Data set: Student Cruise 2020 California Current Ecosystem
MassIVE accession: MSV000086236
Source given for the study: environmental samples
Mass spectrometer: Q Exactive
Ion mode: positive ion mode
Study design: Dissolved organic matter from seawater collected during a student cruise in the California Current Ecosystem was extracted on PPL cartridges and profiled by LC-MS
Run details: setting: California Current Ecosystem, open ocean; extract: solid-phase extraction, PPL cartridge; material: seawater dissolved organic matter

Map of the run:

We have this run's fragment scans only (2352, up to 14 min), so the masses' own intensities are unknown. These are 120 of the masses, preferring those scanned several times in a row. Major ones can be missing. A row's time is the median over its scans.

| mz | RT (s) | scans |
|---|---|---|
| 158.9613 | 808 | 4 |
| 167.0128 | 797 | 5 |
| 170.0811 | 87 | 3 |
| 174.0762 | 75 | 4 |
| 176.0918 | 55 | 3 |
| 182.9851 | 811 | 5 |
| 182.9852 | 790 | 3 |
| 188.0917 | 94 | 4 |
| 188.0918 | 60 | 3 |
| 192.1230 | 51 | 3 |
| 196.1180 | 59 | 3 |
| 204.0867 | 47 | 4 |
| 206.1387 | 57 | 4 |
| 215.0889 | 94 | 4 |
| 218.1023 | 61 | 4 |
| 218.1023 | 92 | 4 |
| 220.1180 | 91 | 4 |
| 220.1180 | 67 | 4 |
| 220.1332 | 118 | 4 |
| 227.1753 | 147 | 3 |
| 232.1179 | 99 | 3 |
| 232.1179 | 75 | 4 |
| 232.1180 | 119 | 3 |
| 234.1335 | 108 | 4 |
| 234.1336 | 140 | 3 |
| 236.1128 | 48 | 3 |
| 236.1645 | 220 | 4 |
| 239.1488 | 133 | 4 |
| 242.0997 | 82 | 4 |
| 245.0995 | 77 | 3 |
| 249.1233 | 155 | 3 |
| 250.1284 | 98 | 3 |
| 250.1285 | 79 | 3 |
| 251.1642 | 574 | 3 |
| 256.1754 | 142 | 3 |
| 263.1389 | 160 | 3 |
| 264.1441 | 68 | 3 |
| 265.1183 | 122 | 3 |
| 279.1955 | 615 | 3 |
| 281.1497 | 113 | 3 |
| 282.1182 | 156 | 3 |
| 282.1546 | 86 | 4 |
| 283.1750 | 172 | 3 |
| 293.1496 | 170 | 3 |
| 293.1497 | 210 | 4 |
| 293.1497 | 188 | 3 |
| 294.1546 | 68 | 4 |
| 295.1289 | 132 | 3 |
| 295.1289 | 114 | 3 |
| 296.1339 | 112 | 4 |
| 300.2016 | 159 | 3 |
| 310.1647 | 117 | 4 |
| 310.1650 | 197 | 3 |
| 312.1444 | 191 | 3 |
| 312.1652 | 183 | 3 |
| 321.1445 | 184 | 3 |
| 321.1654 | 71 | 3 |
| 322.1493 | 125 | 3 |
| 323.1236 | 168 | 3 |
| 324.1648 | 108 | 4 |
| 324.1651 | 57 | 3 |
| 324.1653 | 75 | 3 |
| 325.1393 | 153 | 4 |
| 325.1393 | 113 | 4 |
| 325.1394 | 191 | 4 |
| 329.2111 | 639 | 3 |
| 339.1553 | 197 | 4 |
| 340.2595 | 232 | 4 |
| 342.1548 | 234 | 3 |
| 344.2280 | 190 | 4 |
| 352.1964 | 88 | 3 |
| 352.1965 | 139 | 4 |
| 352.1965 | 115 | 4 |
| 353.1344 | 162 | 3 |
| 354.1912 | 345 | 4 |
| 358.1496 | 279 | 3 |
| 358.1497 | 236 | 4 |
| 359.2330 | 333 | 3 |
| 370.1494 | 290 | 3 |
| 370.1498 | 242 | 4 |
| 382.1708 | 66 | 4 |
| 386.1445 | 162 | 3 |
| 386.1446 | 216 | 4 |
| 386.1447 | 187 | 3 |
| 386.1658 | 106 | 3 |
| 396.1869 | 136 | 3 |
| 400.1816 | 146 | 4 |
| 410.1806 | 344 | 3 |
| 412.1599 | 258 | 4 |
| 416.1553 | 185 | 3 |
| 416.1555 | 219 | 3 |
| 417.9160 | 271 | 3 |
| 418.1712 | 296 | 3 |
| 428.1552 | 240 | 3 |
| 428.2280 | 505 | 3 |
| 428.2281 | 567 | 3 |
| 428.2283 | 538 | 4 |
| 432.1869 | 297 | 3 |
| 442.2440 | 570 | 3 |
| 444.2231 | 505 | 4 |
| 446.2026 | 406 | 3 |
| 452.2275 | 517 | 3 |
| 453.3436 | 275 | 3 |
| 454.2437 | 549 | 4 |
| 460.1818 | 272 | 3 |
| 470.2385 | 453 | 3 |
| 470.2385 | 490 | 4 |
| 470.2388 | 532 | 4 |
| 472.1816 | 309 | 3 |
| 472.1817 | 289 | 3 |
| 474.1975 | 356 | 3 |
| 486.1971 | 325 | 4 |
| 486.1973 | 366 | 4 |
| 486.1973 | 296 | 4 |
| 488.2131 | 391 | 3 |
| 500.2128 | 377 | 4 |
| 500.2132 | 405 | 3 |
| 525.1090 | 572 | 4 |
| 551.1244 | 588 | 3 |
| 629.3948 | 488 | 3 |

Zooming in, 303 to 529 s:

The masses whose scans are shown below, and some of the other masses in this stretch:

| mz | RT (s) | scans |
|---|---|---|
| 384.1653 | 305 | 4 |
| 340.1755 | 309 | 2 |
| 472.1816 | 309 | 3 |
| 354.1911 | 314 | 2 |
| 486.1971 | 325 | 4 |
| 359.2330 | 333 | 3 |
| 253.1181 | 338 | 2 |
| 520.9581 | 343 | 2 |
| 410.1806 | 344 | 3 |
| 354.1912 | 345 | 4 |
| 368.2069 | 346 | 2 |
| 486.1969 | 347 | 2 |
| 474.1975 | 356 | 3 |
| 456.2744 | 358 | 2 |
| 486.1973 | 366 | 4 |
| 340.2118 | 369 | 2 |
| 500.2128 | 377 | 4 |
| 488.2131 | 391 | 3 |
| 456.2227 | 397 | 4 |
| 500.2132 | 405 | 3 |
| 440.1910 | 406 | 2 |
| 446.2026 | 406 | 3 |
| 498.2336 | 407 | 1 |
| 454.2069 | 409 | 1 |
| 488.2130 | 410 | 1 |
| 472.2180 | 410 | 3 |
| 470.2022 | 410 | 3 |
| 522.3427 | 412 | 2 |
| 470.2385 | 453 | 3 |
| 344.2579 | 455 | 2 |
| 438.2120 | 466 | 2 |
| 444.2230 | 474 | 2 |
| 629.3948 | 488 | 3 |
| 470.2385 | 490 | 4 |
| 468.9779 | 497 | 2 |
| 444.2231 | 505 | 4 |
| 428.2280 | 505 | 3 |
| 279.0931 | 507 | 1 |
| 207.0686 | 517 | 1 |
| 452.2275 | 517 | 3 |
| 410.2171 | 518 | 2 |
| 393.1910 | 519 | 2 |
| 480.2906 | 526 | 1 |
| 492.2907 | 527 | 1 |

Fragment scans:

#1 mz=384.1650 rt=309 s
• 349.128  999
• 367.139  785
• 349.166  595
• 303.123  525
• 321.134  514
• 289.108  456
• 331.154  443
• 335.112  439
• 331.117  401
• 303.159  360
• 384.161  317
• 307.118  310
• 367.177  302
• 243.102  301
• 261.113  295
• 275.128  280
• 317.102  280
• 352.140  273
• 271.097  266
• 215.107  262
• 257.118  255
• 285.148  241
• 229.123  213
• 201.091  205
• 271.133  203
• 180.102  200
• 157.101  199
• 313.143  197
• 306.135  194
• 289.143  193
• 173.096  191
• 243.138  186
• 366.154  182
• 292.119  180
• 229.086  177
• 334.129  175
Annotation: The ion is C18H26NO8+. Estimated probability 1.00.

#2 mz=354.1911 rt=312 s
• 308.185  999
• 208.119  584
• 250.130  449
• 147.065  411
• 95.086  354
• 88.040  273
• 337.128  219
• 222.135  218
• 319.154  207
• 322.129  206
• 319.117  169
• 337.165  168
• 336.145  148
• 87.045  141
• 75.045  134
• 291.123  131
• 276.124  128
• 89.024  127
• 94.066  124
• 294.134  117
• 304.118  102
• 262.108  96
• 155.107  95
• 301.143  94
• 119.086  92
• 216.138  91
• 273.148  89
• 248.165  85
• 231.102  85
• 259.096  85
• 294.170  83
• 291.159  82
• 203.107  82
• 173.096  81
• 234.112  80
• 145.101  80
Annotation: The ion is C18H28NO6+. Estimated probability 0.99.

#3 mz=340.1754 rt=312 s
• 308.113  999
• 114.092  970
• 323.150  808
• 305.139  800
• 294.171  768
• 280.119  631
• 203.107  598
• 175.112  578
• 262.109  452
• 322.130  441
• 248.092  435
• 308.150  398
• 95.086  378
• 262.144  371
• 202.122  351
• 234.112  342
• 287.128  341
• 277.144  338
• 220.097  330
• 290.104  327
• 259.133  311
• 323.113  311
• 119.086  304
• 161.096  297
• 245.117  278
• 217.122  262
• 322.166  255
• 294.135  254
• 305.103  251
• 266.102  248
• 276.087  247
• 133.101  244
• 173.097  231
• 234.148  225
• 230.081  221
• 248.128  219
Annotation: Mass differences fit NH3 to 323.150, CH4O to 308.150, H2O + NH3 to 305.139, CH2O2 to 294.171. By mass alone: 133.101 C10H13+, 119.086 C9H11+, 114.092 C6H12NO+, 95.086 C7H11+.

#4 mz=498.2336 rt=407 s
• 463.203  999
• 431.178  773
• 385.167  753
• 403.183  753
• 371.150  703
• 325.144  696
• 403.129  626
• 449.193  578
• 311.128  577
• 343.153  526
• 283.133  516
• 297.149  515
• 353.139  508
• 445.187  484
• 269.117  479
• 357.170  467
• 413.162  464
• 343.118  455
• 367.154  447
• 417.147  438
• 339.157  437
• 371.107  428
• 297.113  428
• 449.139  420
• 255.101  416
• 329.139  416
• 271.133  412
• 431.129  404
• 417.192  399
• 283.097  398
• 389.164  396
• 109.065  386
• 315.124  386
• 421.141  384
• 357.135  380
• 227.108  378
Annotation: Fragments: 445.187 C24H29O8+, 385.167 C22H25O6+, 371.150 C21H23O6+, 357.170 C21H25O5+, 353.139 C21H21O5+, 269.117 C17H17O3+. Likely formula C24H32O10 ([M+NH4]+, ion C24H36NO10+).

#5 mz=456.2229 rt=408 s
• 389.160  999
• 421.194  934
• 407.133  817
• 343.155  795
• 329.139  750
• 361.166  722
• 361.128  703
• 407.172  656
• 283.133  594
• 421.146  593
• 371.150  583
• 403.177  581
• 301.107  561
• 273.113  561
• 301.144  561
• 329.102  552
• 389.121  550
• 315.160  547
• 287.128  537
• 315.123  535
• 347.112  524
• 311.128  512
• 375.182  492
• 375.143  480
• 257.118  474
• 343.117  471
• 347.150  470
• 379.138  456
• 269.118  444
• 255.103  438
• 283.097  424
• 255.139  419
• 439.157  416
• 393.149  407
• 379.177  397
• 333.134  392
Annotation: Assigned ions: 407.172 C21H27O8+, 389.160 C21H25O7+, 371.150 C21H23O6+, 361.166 C20H25O6+, 343.155 C20H23O5+, 329.139 C19H21O5+. Likely formula C22H30O9 ([M+NH4]+, ion C22H34NO9+).

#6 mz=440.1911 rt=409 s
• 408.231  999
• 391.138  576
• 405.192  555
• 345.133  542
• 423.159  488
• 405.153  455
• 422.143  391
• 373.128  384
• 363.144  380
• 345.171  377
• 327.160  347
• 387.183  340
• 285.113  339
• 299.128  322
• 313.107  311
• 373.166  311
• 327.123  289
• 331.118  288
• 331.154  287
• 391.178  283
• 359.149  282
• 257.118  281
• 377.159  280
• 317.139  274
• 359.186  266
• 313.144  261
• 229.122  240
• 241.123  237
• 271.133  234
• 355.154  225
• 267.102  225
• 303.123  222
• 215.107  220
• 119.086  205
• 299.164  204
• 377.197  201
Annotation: Assigned product ions: 363.144 C19H23O7+, 345.171 C20H25O5+, 345.133 C19H21O6+, 327.160 C20H23O4+. Likely formula C21H26O9 ([M+NH4]+, ion C21H30NO9+).

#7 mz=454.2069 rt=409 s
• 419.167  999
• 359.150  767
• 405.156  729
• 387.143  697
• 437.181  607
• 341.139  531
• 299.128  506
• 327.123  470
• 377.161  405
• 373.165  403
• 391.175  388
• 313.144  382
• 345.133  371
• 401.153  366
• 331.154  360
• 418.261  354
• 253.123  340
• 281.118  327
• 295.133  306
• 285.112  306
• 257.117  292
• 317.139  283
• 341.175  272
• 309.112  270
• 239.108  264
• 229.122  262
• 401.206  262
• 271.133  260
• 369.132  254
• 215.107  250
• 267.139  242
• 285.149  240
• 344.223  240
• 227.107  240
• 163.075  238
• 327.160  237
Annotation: Assigned ions: 437.181 C22H29O9+, 405.156 C21H25O8+, 359.150 C20H23O6+, 341.139 C20H21O5+. The ion is C22H32NO9+. Estimated probability 1.00.

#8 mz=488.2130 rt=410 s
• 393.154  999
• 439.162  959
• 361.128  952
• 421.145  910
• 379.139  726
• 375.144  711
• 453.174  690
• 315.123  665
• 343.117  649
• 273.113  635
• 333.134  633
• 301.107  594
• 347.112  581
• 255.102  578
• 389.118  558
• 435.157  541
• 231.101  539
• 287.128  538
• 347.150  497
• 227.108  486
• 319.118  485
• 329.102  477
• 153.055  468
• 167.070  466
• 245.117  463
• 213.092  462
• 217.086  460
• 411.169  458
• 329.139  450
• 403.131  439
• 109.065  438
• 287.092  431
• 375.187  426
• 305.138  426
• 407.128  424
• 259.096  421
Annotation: Peaks explained: 439.162 C21H27O10+, 361.128 C19H21O7+, 347.150 C19H23O6+, 255.102 C16H15O3+, 227.108 C15H15O2+, 153.055 C8H9O3+. Likely formula C22H30O11 ([M+NH4]+, ion C22H34NO11+).

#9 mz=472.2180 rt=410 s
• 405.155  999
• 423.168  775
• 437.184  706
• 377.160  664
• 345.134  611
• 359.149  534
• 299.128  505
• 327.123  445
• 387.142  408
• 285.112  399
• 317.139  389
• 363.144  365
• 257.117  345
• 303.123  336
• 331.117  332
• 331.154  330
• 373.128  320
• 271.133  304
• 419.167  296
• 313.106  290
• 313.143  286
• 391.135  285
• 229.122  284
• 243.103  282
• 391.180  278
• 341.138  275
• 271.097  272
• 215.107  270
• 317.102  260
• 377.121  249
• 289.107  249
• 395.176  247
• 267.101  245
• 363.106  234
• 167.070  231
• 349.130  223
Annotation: Likely formula C22H30O10 ([M+NH4]+, ion C22H34NO10+).

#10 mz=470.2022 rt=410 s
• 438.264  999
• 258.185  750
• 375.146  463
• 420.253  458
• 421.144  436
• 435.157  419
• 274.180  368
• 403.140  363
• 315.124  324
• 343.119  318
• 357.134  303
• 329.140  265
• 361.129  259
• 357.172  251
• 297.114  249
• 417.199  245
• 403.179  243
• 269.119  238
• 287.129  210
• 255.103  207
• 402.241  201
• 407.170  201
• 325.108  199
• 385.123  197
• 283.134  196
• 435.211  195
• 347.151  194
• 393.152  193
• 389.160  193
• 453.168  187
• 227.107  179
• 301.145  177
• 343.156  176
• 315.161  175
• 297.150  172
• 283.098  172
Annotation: Fragments: 403.140 C21H23O8+, 375.146 C20H23O7+, 343.119 C19H19O6+, 258.185 C17H24NO+. The ion is C22H32NO10+. Estimated probability 0.99.

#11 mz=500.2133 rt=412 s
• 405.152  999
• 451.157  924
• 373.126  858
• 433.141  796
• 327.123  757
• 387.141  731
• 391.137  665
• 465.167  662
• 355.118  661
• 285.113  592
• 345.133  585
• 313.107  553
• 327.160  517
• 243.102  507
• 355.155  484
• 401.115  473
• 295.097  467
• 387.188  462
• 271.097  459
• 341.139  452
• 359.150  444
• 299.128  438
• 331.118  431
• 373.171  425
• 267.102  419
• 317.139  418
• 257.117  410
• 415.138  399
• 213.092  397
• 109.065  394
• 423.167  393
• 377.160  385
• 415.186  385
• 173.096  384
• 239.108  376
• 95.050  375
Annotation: The ion is C23H34NO11+. A better scan would help confirm this.

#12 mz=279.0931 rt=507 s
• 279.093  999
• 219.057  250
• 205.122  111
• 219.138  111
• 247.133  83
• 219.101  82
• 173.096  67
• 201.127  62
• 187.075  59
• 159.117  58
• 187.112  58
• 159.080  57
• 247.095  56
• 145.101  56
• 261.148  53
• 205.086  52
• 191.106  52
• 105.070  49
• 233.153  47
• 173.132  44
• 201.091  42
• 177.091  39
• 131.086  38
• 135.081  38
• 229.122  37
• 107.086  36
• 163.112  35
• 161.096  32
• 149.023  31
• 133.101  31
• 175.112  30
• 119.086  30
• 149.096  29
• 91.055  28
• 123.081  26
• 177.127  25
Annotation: Ion formula probably C18H16OP+. The call may need more than this one scan.

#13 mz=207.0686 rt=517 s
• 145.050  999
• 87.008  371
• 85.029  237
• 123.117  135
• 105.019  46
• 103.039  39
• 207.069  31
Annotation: Assigned product ions: 145.050 C6H9O4+, 87.008 C3H3O3+. Likely formula C8H15O4S ([M]+, ion C8H15O4S+). Estimated probability 0.88.
Candidates for C8H15O4S [M]+, with the chance of each:
C[S+](C)CCCOC(=O)CC(=O)O (in silico) 0.17
not listed 0.83

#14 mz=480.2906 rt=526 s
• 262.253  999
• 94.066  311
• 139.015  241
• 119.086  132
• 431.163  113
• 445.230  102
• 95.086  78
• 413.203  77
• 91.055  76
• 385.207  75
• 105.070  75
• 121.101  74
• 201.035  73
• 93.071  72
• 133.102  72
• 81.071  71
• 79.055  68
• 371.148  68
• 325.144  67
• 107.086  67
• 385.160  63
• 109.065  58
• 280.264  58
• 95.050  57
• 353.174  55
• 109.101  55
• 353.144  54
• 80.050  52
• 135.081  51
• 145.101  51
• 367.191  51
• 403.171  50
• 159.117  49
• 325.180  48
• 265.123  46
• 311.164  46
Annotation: By mass alone: 119.086 C9H11+, 105.070 C8H9+, 95.086 C7H11+, 94.066 C6H8N+, 91.055 C7H7+.

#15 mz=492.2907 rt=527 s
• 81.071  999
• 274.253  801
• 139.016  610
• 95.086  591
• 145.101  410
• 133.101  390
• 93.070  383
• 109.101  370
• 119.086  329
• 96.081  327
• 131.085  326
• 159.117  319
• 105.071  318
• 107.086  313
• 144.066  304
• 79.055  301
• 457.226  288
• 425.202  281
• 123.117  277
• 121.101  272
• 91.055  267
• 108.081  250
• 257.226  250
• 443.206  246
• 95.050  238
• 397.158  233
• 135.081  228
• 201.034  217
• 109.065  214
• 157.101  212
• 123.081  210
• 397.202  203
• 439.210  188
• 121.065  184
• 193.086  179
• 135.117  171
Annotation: Ranked ion formulas (unconfirmed): C24H47NO5PS+, score 0.08. By mass alone: 145.101 C11H13+, 133.101 C10H13+, 95.086 C7H11+, 93.070 C7H9+, 81.071 C6H9+.

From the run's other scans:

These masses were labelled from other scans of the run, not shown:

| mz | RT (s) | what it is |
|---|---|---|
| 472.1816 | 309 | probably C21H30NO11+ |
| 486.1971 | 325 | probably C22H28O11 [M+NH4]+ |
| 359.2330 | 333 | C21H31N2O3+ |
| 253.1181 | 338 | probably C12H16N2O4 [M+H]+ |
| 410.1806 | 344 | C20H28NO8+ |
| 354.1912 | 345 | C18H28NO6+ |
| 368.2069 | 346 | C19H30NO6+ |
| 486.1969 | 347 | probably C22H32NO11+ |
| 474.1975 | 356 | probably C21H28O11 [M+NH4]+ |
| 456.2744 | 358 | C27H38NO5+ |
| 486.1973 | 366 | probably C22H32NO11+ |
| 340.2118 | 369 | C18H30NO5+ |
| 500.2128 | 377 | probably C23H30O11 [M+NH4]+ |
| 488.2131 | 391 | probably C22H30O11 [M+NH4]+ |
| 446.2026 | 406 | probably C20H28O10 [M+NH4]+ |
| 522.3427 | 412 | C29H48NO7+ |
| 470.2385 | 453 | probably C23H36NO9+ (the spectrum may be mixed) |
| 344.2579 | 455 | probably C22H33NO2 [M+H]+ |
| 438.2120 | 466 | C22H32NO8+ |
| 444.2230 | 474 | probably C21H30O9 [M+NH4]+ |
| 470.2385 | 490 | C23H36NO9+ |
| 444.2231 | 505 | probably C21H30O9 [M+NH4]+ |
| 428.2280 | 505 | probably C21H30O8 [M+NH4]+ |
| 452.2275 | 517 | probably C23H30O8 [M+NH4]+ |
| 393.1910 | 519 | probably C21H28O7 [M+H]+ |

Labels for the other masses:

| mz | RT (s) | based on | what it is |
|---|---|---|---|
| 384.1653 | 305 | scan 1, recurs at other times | C18H26NO8+ (perhaps background, or a peak's tail) |
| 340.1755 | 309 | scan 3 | unlabelled |
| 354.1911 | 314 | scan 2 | C18H28NO6+ |
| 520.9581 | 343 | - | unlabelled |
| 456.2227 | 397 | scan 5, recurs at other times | probably C22H30O9 [M+NH4]+ (perhaps background, or a peak's tail) |
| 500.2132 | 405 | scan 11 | probably C23H34NO11+ |
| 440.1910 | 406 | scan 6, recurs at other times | probably C21H26O9 [M+NH4]+ (perhaps background, or a peak's tail) |
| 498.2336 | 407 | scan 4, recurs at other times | probably C24H32O10 [M+NH4]+ (perhaps background, or a peak's tail) |
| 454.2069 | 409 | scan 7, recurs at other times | C22H32NO9+ (perhaps background, or a peak's tail) |
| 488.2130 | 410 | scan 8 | probably C22H30O11 [M+NH4]+ |
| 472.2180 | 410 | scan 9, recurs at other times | probably C22H30O10 [M+NH4]+ (perhaps background, or a peak's tail) |
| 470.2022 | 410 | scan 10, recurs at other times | C22H32NO10+ (perhaps background, or a peak's tail) |
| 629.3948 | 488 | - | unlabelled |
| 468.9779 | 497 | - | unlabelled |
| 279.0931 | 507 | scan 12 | tentatively C18H16OP+ |
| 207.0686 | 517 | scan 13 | probably C8H15O4S [M]+ |
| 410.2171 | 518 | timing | probably [M+NH4]+ of the molecule that gives 393.1910 (C21H28O7) |
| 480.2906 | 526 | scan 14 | unlabelled |
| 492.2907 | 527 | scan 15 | unlabelled |

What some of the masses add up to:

- At 519 s, 2 masses probably come from one molecule, C21H28O7: 393.1910 [M+H]+ and 410.2171 [M+NH4]+.